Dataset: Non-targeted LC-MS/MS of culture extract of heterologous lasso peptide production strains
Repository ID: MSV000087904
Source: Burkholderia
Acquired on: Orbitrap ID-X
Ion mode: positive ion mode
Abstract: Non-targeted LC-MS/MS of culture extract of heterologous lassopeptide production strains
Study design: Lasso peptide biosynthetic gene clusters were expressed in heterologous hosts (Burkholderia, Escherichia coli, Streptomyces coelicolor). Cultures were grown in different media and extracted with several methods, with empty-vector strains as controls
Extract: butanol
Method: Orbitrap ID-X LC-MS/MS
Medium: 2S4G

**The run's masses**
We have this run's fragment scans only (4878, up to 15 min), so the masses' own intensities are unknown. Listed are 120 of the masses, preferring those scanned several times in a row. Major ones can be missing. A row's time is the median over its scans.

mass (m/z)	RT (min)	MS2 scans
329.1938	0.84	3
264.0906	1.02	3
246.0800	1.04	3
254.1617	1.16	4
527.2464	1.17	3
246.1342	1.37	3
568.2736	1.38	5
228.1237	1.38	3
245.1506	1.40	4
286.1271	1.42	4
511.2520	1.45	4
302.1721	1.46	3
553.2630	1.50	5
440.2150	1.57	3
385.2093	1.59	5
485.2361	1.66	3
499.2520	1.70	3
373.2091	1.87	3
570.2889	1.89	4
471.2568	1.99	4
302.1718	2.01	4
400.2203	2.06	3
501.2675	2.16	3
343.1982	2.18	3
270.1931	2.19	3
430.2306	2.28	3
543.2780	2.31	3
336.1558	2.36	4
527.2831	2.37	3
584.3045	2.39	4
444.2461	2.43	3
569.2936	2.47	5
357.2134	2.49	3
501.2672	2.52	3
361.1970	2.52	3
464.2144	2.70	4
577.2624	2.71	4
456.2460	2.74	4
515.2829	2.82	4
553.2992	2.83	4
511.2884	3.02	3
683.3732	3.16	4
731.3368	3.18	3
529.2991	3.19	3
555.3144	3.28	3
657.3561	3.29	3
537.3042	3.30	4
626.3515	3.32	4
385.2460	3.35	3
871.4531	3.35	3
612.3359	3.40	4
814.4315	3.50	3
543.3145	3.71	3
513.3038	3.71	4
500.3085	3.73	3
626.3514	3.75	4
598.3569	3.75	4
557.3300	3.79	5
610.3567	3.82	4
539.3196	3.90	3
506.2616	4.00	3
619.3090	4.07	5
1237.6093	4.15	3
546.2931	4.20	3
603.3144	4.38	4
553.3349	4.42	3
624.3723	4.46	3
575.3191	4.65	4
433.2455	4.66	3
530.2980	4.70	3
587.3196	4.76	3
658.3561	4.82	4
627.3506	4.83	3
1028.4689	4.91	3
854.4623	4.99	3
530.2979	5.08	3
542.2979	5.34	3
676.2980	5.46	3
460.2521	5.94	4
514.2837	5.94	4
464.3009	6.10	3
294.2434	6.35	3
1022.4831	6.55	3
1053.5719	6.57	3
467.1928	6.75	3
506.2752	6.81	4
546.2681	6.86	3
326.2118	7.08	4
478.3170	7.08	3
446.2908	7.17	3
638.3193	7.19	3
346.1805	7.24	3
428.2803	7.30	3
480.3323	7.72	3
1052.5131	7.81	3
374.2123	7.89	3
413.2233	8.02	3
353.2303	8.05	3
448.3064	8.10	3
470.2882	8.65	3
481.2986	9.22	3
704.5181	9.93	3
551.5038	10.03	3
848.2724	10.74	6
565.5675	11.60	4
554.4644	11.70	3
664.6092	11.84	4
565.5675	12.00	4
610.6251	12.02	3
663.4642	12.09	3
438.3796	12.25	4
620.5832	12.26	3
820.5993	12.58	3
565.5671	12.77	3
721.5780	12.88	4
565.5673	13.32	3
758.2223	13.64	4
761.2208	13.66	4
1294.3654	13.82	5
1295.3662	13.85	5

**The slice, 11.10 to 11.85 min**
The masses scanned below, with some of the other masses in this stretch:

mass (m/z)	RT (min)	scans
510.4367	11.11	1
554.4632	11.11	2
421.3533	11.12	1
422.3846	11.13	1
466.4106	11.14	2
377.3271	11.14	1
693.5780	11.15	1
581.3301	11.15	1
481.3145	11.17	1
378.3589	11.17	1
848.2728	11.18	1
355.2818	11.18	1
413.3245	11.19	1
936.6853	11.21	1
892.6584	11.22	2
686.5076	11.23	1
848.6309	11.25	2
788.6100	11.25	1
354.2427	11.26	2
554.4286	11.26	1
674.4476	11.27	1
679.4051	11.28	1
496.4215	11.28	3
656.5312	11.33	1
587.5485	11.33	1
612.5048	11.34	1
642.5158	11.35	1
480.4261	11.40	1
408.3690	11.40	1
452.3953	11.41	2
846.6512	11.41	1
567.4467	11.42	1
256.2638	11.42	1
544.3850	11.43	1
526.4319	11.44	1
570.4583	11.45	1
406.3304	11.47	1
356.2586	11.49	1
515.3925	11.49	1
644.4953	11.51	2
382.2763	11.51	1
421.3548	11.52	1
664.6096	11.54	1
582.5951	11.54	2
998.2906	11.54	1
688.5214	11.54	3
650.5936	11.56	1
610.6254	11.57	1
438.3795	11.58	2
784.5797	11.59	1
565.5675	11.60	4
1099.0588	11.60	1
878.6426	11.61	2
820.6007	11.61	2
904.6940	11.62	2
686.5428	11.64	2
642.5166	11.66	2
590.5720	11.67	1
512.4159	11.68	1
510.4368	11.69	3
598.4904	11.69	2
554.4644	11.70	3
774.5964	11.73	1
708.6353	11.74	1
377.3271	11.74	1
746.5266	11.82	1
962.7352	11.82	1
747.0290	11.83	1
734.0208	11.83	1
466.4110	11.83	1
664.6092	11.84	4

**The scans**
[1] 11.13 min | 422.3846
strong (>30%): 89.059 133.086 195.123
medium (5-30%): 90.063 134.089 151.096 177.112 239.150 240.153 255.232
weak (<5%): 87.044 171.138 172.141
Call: Ion C23H52NO5+, likely [M+NH4]+ of C23H48O5; structure open.
Structure candidates for C23H48O5 [M+NH4]+, most likely first:
- 48% 2-[2-[2-(2-pentadecoxyethoxy)ethoxy]ethoxy]ethanol, CCCCCCCCCCCCCCCOCCOCCOCCOCCO
- 52% other
Peak formulas, by exact mass:
- m/z 151.096 C6H15O4+
- m/z 195.123 C8H19O5+

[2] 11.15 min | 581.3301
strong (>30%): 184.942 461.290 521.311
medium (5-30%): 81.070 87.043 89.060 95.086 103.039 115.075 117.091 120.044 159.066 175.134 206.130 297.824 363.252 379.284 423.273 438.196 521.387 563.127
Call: Ion C29H50NaO10+, likely [M+Na]+ of C29H50O10; structure open.
Peak formulas, by exact mass:
- m/z 81.070 C6H9+
- m/z 87.043 C4H7O2+
- m/z 89.060 C4H9O2+
- m/z 95.086 C7H11+
- m/z 103.039 C4H7O3+
- m/z 115.075 C6H11O2+
- m/z 117.091 C6H13O2+
- m/z 159.066 C7H11O4+
- m/z 175.134 C9H19O3+
- m/z 379.284 C23H39O4+
- m/z 461.290 C27H41O6+

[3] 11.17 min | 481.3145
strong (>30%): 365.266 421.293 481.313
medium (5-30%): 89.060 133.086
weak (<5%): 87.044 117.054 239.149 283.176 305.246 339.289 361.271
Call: Ion C25H46NaO7+, likely [M+Na]+ of C25H46O7; structure open.
Structure candidates for C25H46O7 [M+Na]+, most likely first:
- 10% CCCCCCCCCCCCCCCC(CC(=O)OC(CO)COC(C)=O)OC(C)=O
- 90% other
Peak formulas, by exact mass:
- m/z 87.044 C4H7O2+
- m/z 117.054 C5H9O3+
- m/z 283.176 C12H27O7+ loss of C13H19Na
- m/z 305.246 C18H34NaO2+ loss of C7H12O5
- m/z 361.271 C21H38NaO3+ loss of C4H8O4
- m/z 365.266 C20H38NaO4+ loss of C5H8O3
- m/z 421.293 C23H42NaO5+ loss of C2H4O2
- m/z 481.313 C25H46NaO7+ (precursor)

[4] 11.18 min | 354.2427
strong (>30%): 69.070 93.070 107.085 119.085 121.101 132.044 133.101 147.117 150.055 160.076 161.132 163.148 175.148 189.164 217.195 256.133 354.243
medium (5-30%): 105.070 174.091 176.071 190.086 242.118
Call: Composition C23H32NO2+; not identified further.
Peak formulas, by exact mass:
- m/z 69.070 C5H9+
- m/z 93.070 C7H9+
- m/z 105.070 C8H9+
- m/z 107.085 C8H11+
- m/z 119.085 C9H11+
- m/z 121.101 C9H13+
- m/z 132.044 C8H6NO+
- m/z 133.101 C10H13+
- m/z 147.117 C11H15+
- m/z 150.055 C8H8NO2+
- m/z 160.076 C10H10NO+ loss of C13H22O
- m/z 161.132 C12H17+ loss of C11H15NO2
- m/z 163.148 C12H19+ loss of C11H13NO2
- m/z 174.091 C11H12NO+ loss of C12H20O
- m/z 175.148 C13H19+ loss of C10H13NO2
- m/z 176.071 C10H10NO2+ loss of C13H22
- m/z 189.164 C14H21+ loss of C9H11NO2
- m/z 190.086 C11H12NO2+ loss of C12H20
- m/z 217.195 C16H25+ loss of C7H7NO2
- m/z 242.118 C15H16NO2+ loss of C8H16
- m/z 256.133 C16H18NO2+ loss of C7H14
- m/z 354.243 C23H32NO2+ (precursor)

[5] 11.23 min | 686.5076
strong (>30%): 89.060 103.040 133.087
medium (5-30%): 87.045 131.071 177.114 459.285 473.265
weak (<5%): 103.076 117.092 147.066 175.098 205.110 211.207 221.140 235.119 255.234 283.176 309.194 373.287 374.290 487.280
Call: Ion C34H72NO12+, likely [M+NH4]+ of C34H68O12; structure open.
Structure candidates for C34H68O12 [M+NH4]+, most likely first:
- 48% CCCCCCCCCCCCCC(=O)OCCOCCOCCOCCOCCOCCOCCOCCOCCOCCO
- 3% CCCCCCCCCCCCCCOCCOCCOCCOCCOCCOCCOCCOCCOCCOCC(=O)O
- 49% other
Peak formulas, by exact mass:
- m/z 87.045 C4H7O2+
- m/z 89.060 C4H9O2+
- m/z 103.040 C4H7O3+
- m/z 131.071 C6H11O3+
- m/z 133.087 C6H13O3+

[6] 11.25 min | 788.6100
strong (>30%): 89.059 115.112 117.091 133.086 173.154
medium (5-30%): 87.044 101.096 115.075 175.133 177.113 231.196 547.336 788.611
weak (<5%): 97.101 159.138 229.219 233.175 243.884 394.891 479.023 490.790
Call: Ion C40H86NO13+, likely [M+NH4]+ of C40H82O13; structure open. A better scan would help confirm this.
Structure candidates for C40H82O13 [M+NH4]+, most likely first:
- 32% CCCCCCCCCCCCCCCCOCCOCCOCCOCCOCCOCCOCCOCCOCCOCCOCCOCCO
- 4% CCCCCCCCC(CCCCCC)COCCOCCOCCOCCOCCOCCOCCOCCOCCOCCOCCOCCO
- 64% other
Peak formulas, by exact mass:
- m/z 87.044 C4H7O2+
- m/z 89.059 C4H9O2+
- m/z 101.096 C6H13O+
- m/z 115.075 C6H11O2+
- m/z 115.112 C7H15O+
- m/z 117.091 C6H13O2+
- m/z 133.086 C6H13O3+
- m/z 173.154 C10H21O2+
- m/z 175.133 C9H19O3+
- m/z 177.113 C8H17O4+
- m/z 231.196 C13H27O3+
- m/z 233.175 C12H25O4+
- m/z 788.611 C40H86NO13+ (precursor)

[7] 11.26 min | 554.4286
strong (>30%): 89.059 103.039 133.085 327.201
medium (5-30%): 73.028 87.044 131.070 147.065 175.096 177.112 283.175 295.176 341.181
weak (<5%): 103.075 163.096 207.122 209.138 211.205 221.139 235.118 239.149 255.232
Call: Ion C28H60NO9+, likely [M+NH4]+ of C28H56O9; structure open.
Peak formulas, by exact mass:
- m/z 73.028 C3H5O2+
- m/z 87.044 C4H7O2+
- m/z 89.059 C4H9O2+
- m/z 103.039 C4H7O3+
- m/z 131.070 C6H11O3+
- m/z 133.085 C6H13O3+
- m/z 147.065 C6H11O4+
- m/z 175.096 C8H15O4+
- m/z 177.112 C8H17O4+
- m/z 235.118 C10H19O6+
- m/z 239.149 C10H23O6+
- m/z 283.175 C12H27O7+
- m/z 295.176 C13H27O7+
- m/z 327.201 C14H31O8+
- m/z 341.181 C14H29O9+

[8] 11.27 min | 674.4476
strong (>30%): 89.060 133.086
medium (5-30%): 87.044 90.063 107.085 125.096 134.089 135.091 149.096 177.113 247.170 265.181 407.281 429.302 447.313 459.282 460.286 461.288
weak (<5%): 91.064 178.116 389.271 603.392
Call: Tentatively Monensin B, COC(C(C)C(=O)O)C(C)C1OC2(CCC(C)(C3CCC(C)(C4OC(C5OC(O)(CO)C(C)CC5C)CC4C)O3)O2)CC(O)C1C or a related isomer (C35H60O11, [M+NH4]+).
Structure candidates for C35H60O11 [M+NH4]+, most likely first:
- 13% Monensin B, COC(C(C)C(=O)O)C(C)C1OC2(CCC(C)(C3CCC(C)(C4OC(C5OC(O)(CO)C(C)CC5C)CC4C)O3)O2)CC(O)C1C
- 87% other
Peak formulas, by exact mass:
- m/z 87.044 C4H7O2+
- m/z 89.060 C4H9O2+
- m/z 107.085 C8H11+
- m/z 125.096 C8H13O+
- m/z 133.086 C6H13O3+
- m/z 149.096 C10H13O+
- m/z 177.113 C8H17O4+
- m/z 247.170 C16H23O2+
- m/z 265.181 C16H25O3+
- m/z 407.281 C24H39O5+

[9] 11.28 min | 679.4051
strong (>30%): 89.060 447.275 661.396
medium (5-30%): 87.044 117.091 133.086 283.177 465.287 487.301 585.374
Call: Appears at about the same time as scan 8, and together they fit one molecule, C35H60O11, as [M+NH4]+ there and [M+Na]+ here. The ion is then C35H60NaO11+.
Structure candidates for C35H60O11 [M+Na]+, most likely first:
- 27% Monensin B, COC(C(C)C(=O)O)C(C)C1OC2(CCC(C)(C3CCC(C)(C4OC(C5OC(O)(CO)C(C)CC5C)CC4C)O3)O2)CC(O)C1C
- 3% CCC1(C2OC(C3OC(O)(CO)C(C)CC3C)CC2C)CCC(C2(C)CCC3(CC(O)C(C)C(C(C)C(O)C(C)C(=O)O)O3)O2)O1
- 70% other
Peak formulas, by exact mass:
- m/z 87.044 C4H7O2+
- m/z 89.060 C4H9O2+
- m/z 117.091 C6H13O2+
- m/z 133.086 C6H13O3+
- m/z 447.275 C26H39O6+
- m/z 465.287 C26H41O7+
- m/z 585.374 C33H54NaO7+ loss of C2H6O4

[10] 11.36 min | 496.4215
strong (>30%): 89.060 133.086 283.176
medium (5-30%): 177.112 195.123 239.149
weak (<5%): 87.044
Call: Ion C26H58NO7+, likely [M+NH4]+ of C26H54O7; structure open. Class: Organooxygen compounds.
Peak formulas, by exact mass:
- m/z 195.123 C8H19O5+
- m/z 239.149 C10H23O6+
- m/z 283.176 C12H27O7+

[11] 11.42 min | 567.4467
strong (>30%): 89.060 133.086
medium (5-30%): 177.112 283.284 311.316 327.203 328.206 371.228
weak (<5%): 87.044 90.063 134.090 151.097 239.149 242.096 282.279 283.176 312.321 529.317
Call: Ion C30H63O9+, likely [M+H]+ of C30H62O9; structure open.
Peak formulas, by exact mass:
- m/z 89.060 C4H9O2+
- m/z 133.086 C6H13O3+
- m/z 177.112 C8H17O4+
- m/z 371.228 C16H35O9+ loss of C14H28

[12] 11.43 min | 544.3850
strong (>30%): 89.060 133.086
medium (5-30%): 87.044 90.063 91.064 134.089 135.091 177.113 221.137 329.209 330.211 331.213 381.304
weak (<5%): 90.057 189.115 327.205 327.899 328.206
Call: Best ion formula, uncertain: C29H54NO8+.
Peak formulas, by exact mass:
- m/z 87.044 C4H7O2+
- m/z 331.213 C17H31O6+

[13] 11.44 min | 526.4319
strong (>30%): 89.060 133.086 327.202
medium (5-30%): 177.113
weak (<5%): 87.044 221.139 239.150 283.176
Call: Ion C27H60NO8+, likely [M+NH4]+ of C27H56O8; structure open.
Structure candidates for C27H56O8 [M+NH4]+, most likely first:
- 19% CCCCCCCCCCCCCOCCOCCOCCOCCOCCOCCOCCO
- 10% CCCCCCCCCCCC(C)OCCOCCOCCOCCOCCOCCOCCO (in silico)
- 71% other
Peak formulas, by exact mass:
- m/z 239.150 C10H23O6+
- m/z 283.176 C12H27O7+
- m/z 327.202 C14H31O8+ loss of C13H29N

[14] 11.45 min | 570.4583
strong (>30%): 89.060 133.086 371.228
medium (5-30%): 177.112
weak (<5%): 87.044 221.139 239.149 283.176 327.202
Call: Ion C29H64NO9+, likely [M+NH4]+ of C29H60O9; structure open.
Structure candidates for C29H60O9 [M+NH4]+, most likely first:
- 26% CCCCCCCCCCCC(C)OCCOCCOCCOCCOCCOCCOCCOCCO
- 14% CCCCCCCCCCCCCOCCOCCOCCOCCOCCOCCOCCOCCO
- 4% CCCCCCCCCCC(CC)OCCOCCOCCOCCOCCOCCOCCOCCO (in silico)
- 3% CCCCCCC(CCCCCC)OCCOCCOCCOCCOCCOCCOCCOCCO (in silico)
- 53% other
Peak formulas, by exact mass:
- m/z 87.044 C4H7O2+
- m/z 89.060 C4H9O2+
- m/z 133.086 C6H13O3+
- m/z 177.112 C8H17O4+
- m/z 283.176 C12H27O7+
- m/z 327.202 C14H31O8+
- m/z 371.228 C16H35O9+ loss of C13H29N

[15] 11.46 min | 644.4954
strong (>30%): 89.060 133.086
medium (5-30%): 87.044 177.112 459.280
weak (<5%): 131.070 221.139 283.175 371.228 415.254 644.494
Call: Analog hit: Polidocanol | CCCCCCCCCCCCOCCOCCOCCOCCOCCOCCOCCOCCOCCO | [M+NH4]+ | delta +44.0262 | +C2H4O. That gives C32H66O11 ([M+NH4]+). The link is tentative.
Peak formulas, by exact mass:
- m/z 87.044 C4H7O2+
- m/z 89.060 C4H9O2+
- m/z 131.070 C6H11O3+
- m/z 133.086 C6H13O3+
- m/z 177.112 C8H17O4+
- m/z 221.139 C10H21O5+
- m/z 283.175 C12H27O7+
- m/z 371.228 C16H35O9+
- m/z 415.254 C18H39O10+
- m/z 459.280 C20H43O11+ loss of C12H27N
- m/z 644.494 C32H70NO11+ (precursor)

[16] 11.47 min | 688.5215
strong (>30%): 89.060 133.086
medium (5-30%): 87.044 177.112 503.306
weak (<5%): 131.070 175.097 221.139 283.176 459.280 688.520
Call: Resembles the [M+NH4]+ spectrum of Polidocanol (CCCCCCCCCCCCOCCOCCOCCOCCOCCOCCOCCOCCOCCO, m/z 600.4681); the precursor differs by +C4H8O2. That gives C34H70O12 ([M+NH4]+). The formula is firmer than the structure.
Peak formulas, by exact mass:
- m/z 87.044 C4H7O2+
- m/z 89.060 C4H9O2+
- m/z 131.070 C6H11O3+
- m/z 133.086 C6H13O3+
- m/z 175.097 C8H15O4+
- m/z 177.112 C8H17O4+
- m/z 221.139 C10H21O5+
- m/z 283.176 C12H27O7+
- m/z 459.280 C20H43O11+
- m/z 503.306 C22H47O12+ loss of C12H27N
- m/z 688.520 C34H74NO12+ (precursor)

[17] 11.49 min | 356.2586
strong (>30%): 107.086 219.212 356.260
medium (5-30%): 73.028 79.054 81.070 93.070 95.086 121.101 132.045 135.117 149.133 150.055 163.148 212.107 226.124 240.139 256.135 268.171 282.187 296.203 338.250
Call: Best ion formula, uncertain: C23H34NO2+.
Structure candidates, most likely first:
- 7% Cyanoketone, CC1(C)C(=O)C(C#N)CC2(C)C1=CCC1C2CCC2(C)C1CCC2(C)O as [M+H]+
- 5% Azastene, CC1(C)C2=CCC3C(CCC4(C)C3CCC4(C)O)C2(C)Cc2cnoc21 as [M+H]+
- 4% CC1(C)CCCC2(C)C1CCC(C)(O)C2CCOC(=O)Nc1ccccc1 as [M+H-H2O]+
- 84% other
Peak formulas, by exact mass:
- m/z 73.028 C3H5O2+
- m/z 79.054 C6H7+
- m/z 81.070 C6H9+
- m/z 93.070 C7H9+
- m/z 95.086 C7H11+
- m/z 107.086 C8H11+
- m/z 121.101 C9H13+
- m/z 132.045 C8H6NO+
- m/z 135.117 C10H15+
- m/z 149.133 C11H17+
- m/z 150.055 C8H8NO2+
- m/z 163.148 C12H19+ loss of C11H15NO2
- m/z 212.107 C14H14NO+ loss of C9H20O
- m/z 219.212 C16H27+ loss of C7H7NO2
- m/z 226.124 C15H16NO+ loss of C8H18O
- m/z 268.171 C18H22NO+ loss of C5H12O
- m/z 356.260 C23H34NO2+ (precursor)

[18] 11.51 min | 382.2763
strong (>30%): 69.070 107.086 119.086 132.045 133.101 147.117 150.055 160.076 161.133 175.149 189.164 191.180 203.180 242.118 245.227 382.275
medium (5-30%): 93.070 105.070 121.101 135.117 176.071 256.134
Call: Ion C25H36NO2+, likely [M+H]+ of C25H35NO2; structure open.
Peak formulas, by exact mass:
- m/z 69.070 C5H9+
- m/z 93.070 C7H9+
- m/z 105.070 C8H9+
- m/z 107.086 C8H11+
- m/z 119.086 C9H11+
- m/z 121.101 C9H13+
- m/z 132.045 C8H6NO+
- m/z 133.101 C10H13+
- m/z 135.117 C10H15+
- m/z 147.117 C11H15+
- m/z 150.055 C8H8NO2+
- m/z 160.076 C10H10NO+
- m/z 161.133 C12H17+
- m/z 175.149 C13H19+
- m/z 176.071 C10H10NO2+
- m/z 189.164 C14H21+ loss of C11H15NO2
- m/z 191.180 C14H23+ loss of C11H13NO2
- m/z 203.180 C15H23+ loss of C10H13NO2
- m/z 242.118 C15H16NO2+ loss of C10H20
- m/z 245.227 C18H29+ loss of C7H7NO2
- m/z 256.134 C16H18NO2+ loss of C9H18
- m/z 382.275 C25H36NO2+ (precursor)

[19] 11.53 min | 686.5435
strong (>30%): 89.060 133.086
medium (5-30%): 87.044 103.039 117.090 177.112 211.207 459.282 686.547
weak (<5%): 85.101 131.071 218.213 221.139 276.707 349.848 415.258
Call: Ion C35H76NO11+, likely [M+NH4]+ of C35H72O11; structure open.
Structure candidates for C35H72O11 [M+NH4]+, most likely first:
- 33% CCCCCCCCCCCCCCCOCCOCCOCCOCCOCCOCCOCCOCCOCCOCCO
- 4% CCCCCCCCCCCCCC(C)OCCOCCOCCOCCOCCOCCOCCOCCOCCOCCO (in silico)
- 63% other
Peak formulas, by exact mass:
- m/z 85.101 C6H13+
- m/z 87.044 C4H7O2+
- m/z 89.060 C4H9O2+
- m/z 103.039 C4H7O3+
- m/z 117.090 C6H13O2+
- m/z 133.086 C6H13O3+
- m/z 177.112 C8H17O4+
- m/z 211.207 C14H27O+
- m/z 459.282 C20H43O11+
- m/z 686.547 C35H76NO11+ (precursor)

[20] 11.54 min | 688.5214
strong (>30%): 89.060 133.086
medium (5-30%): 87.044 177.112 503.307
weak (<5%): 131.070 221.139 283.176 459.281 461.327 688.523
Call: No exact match. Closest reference: Polidocanol, CCCCCCCCCCCCOCCOCCOCCOCCOCCOCCOCCOCCOCCO ([M+NH4]+ 600.4681), shifted by +88.0524 (+C4H8O2). Formula C34H70O12, [M+NH4]+. The scaffold is a hypothesis.
Peak formulas, by exact mass:
- m/z 87.044 C4H7O2+
- m/z 89.060 C4H9O2+
- m/z 131.070 C6H11O3+
- m/z 133.086 C6H13O3+
- m/z 177.112 C8H17O4+
- m/z 221.139 C10H21O5+
- m/z 283.176 C12H27O7+
- m/z 459.281 C20H43O11+
- m/z 503.307 C22H47O12+ loss of C12H27N
- m/z 688.523 C34H74NO12+ (precursor)

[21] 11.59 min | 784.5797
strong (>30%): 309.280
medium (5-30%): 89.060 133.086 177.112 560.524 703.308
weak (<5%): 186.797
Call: Ion C40H82NO13+, likely [M+NH4]+ of C40H78O13; structure open.
Structure candidates for C40H78O13 [M+NH4]+, most likely first:
- 20% CCCCCCCCC=CCCCCCCCC(=O)OCCOCCOCCOCCOCCOCCOCCOCCOCCOCCOCCO (in silico)
- 80% other
Peak formulas, by exact mass:
- m/z 89.060 C4H9O2+
- m/z 133.086 C6H13O3+
- m/z 177.112 C8H17O4+
- m/z 309.280 C20H37O2+
- m/z 560.524 C33H70NO5+

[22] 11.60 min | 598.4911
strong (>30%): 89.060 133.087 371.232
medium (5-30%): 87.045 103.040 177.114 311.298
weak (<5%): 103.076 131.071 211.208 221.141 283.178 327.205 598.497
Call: Ion C31H68NO9+, likely [M+NH4]+ of C31H64O9; structure open.
Structure candidates for C31H64O9 [M+NH4]+, most likely first:
- 26% CCCCCCCCCCCCCCCOCCOCCOCCOCCOCCOCCOCCOCCO
- 5% CCCCCCCCCCCCCC(C)OCCOCCOCCOCCOCCOCCOCCOCCO (in silico)
- 4% CC(C)CCCC(C)CCCC(C)CCOCCOCCOCCOCCOCCOCCOCCOCCO
- 65% other
Peak formulas, by exact mass:
- m/z 87.045 C4H7O2+
- m/z 103.040 C4H7O3+

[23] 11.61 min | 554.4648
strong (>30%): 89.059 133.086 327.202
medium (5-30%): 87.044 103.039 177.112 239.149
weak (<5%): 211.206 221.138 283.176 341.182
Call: Ion C29H64NO8+, likely [M+NH4]+ of C29H60O8; structure open.
Structure candidates for C29H60O8 [M+NH4]+, most likely first:
- 24% CCCCCCCCCCCCCCCOCCOCCOCCOCCOCCOCCOCCO
- 6% CCCCCCCCCCCCCC(C)OCCOCCOCCOCCOCCOCCOCCO (in silico)
- 70% other
Peak formulas, by exact mass:
- m/z 87.044 C4H7O2+
- m/z 103.039 C4H7O3+
- m/z 211.206 C14H27O+
- m/z 239.149 C10H23O6+
- m/z 283.176 C12H27O7+
- m/z 327.202 C14H31O8+

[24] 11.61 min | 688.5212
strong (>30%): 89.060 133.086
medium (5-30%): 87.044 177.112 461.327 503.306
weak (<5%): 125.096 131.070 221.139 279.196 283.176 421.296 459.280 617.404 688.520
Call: Ion C34H74NO12+, likely [M+NH4]+ of C34H70O12; structure open.
Structure candidates for C34H70O12 [M+NH4]+, most likely first:
- 36% CCCCCCCCCCCCOCCOCCOCCOCCOCCOCCOCCOCCOCCOCCOCCO
- 4% CCCCCCCCCCC(C)OCCOCCOCCOCCOCCOCCOCCOCCOCCOCCOCCO (in silico)
- 60% other
Peak formulas, by exact mass:
- m/z 87.044 C4H7O2+
- m/z 89.060 C4H9O2+
- m/z 133.086 C6H13O3+
- m/z 177.112 C8H17O4+
- m/z 503.306 C22H47O12+ loss of C12H27N
- m/z 688.520 C34H74NO12+ (precursor)

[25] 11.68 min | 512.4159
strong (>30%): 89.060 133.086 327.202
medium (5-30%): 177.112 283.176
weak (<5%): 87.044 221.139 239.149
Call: Ion C26H58NO8+, likely [M+NH4]+ of C26H54O8; structure open.
Peak formulas, by exact mass:
- m/z 89.060 C4H9O2+
- m/z 133.086 C6H13O3+
- m/z 177.112 C8H17O4+
- m/z 239.149 C10H23O6+
- m/z 283.176 C12H27O7+
- m/z 327.202 C14H31O8+ loss of C12H27N

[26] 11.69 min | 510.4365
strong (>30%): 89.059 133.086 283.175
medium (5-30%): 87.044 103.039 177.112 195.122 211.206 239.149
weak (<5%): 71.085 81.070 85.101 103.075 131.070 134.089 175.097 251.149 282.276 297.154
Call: Ion C27H60NO7+, likely [M+NH4]+ of C27H56O7; structure open.
Structure candidates for C27H56O7 [M+NH4]+, most likely first:
- 36% CCCCCCCCCCCCCCCOCCOCCOCCOCCOCCOCCO
- 7% CCCCCCCCCCCCCC(C)OCCOCCOCCOCCOCCOCCO (in silico)
- 57% other
Peak formulas, by exact mass:
- m/z 71.085 C5H11+
- m/z 87.044 C4H7O2+
- m/z 103.039 C4H7O3+
- m/z 195.122 C8H19O5+
- m/z 211.206 C14H27O+
- m/z 239.149 C10H23O6+
- m/z 283.175 C12H27O7+

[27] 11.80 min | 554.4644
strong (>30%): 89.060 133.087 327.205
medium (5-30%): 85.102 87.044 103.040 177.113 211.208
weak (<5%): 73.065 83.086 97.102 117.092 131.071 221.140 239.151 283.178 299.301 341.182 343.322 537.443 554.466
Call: Ion C29H64NO8+, likely [M+NH4]+ of C29H60O8; structure open.
Structure candidates for C29H60O8 [M+NH4]+, most likely first:
- 48% CCCCCCCCCCCCCCCOCCOCCOCCOCCOCCOCCOCCO
- 52% other
Peak formulas, by exact mass:
- m/z 73.065 C4H9O+
- m/z 85.102 C6H13+
- m/z 87.044 C4H7O2+
- m/z 103.040 C4H7O3+
- m/z 117.092 C6H13O2+
- m/z 554.466 C29H64NO8+ (precursor)

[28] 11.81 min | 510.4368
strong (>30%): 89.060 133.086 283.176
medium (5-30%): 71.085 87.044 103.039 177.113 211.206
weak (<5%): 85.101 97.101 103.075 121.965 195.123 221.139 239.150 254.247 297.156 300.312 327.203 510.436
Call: Ion C27H60NO7+, likely [M+NH4]+ of C27H56O7; structure open.
Structure candidates for C27H56O7 [M+NH4]+, most likely first:
- 36% CCCCCCCCCCCCCCCOCCOCCOCCOCCOCCOCCO
- 7% CCCCCCCCCCCCCC(C)OCCOCCOCCOCCOCCOCCO (in silico)
- 57% other
Peak formulas, by exact mass:
- m/z 71.085 C5H11+
- m/z 85.101 C6H13+
- m/z 87.044 C4H7O2+
- m/z 103.039 C4H7O3+
- m/z 195.123 C8H19O5+
- m/z 211.206 C14H27O+
- m/z 239.150 C10H23O6+
- m/z 283.176 C12H27O7+
- m/z 510.436 C27H60NO7+ (precursor)

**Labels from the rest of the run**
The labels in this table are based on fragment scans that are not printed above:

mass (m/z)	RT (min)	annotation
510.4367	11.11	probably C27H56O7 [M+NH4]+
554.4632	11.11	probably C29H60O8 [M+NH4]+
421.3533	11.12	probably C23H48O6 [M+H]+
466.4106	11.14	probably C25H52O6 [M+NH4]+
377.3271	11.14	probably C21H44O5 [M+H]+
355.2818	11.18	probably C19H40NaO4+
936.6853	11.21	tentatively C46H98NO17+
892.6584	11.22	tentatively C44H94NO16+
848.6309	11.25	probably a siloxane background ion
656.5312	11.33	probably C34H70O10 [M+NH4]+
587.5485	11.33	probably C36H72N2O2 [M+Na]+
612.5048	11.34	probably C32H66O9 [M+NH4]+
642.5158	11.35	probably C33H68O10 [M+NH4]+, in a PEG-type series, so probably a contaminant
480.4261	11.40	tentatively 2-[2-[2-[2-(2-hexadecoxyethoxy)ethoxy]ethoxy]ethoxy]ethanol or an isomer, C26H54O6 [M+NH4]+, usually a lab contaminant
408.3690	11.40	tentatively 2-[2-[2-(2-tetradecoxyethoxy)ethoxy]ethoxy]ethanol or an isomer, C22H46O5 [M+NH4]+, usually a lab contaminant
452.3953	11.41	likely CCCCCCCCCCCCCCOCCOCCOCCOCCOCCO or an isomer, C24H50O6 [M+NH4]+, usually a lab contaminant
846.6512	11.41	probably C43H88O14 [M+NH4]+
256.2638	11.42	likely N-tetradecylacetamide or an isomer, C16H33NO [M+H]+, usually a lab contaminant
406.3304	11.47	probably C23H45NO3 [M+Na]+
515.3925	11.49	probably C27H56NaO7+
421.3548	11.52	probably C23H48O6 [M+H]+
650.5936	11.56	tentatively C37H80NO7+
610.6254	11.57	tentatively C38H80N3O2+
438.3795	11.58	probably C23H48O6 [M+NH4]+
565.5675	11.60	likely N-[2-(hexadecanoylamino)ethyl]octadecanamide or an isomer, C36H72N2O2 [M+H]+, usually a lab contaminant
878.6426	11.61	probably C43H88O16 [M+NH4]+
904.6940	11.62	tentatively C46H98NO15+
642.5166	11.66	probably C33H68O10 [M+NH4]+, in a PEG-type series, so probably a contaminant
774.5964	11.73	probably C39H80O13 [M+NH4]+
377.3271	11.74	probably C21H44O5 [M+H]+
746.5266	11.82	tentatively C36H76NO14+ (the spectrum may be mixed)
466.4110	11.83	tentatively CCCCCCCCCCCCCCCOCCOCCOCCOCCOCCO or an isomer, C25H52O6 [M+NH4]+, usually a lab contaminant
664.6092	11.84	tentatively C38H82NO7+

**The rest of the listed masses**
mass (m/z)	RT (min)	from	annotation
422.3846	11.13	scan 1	probably C23H48O5 [M+NH4]+
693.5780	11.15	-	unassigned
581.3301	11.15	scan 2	probably C29H50O10 [M+Na]+
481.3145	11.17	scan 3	probably C25H46O7 [M+Na]+
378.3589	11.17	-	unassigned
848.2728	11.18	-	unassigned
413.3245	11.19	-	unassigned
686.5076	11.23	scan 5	probably C34H68O12 [M+NH4]+
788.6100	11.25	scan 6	probably C40H82O13 [M+NH4]+
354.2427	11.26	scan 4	C23H32NO2+
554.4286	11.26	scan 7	probably C28H56O9 [M+NH4]+
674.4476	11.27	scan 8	tentatively Monensin B or an isomer, C35H60O11 [M+NH4]+
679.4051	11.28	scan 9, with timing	probably [M+Na]+ of the molecule that gives 674.4476 (tentatively Monensin B or an isomer)
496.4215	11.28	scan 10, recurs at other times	probably C26H54O7 [M+NH4]+ (perhaps background, or a peak's tail)
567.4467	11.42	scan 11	probably C30H62O9 [M+H]+
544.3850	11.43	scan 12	tentatively C29H54NO8+
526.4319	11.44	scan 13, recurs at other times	probably C27H56O8 [M+NH4]+ (perhaps background, or a peak's tail)
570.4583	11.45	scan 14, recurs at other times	probably C29H60O9 [M+NH4]+ (perhaps background, or a peak's tail)
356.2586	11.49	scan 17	tentatively C23H34NO2+
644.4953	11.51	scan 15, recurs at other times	probably C32H66O11 [M+NH4]+ (perhaps background, or a peak's tail)
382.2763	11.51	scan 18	probably C25H35NO2 [M+H]+
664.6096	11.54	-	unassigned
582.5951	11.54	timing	probably [M+NH4]+ of the molecule that gives 565.5675 (likely N-[2-(hexadecanoylamino)ethyl]octadecanamide or an isomer), usually a lab contaminant
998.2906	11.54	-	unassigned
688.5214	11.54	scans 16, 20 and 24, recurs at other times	probably C34H70O12 [M+NH4]+ (perhaps background, or a peak's tail)
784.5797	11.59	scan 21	probably C40H78O13 [M+NH4]+
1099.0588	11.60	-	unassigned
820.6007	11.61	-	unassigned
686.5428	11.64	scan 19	probably C35H72O11 [M+NH4]+, in a PEG-type series, so probably a contaminant
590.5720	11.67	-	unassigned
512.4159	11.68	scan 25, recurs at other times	probably C26H54O8 [M+NH4]+ (perhaps background, or a peak's tail)
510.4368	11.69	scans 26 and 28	probably C27H56O7 [M+NH4]+, in a PEG-type series, so probably a contaminant
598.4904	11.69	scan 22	probably C31H64O9 [M+NH4]+, in a PEG-type series, so probably a contaminant
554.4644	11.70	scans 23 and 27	probably C29H60O8 [M+NH4]+, in a PEG-type series, so probably a contaminant
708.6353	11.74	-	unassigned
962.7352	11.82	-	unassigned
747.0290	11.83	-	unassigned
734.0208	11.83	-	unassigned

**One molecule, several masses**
- At 11.27 min, 2 masses probably come from one molecule, tentatively Monensin B or an isomer (C35H60O11): 674.4476 [M+NH4]+ and 679.4051 [M+Na]+.
- At 11.60 min, 2 masses probably come from one molecule, likely N-[2-(hexadecanoylamino)ethyl]octadecanamide or an isomer (C36H72N2O2), usually a lab contaminant: 565.5675 [M+H]+ and 582.5951 [M+NH4]+.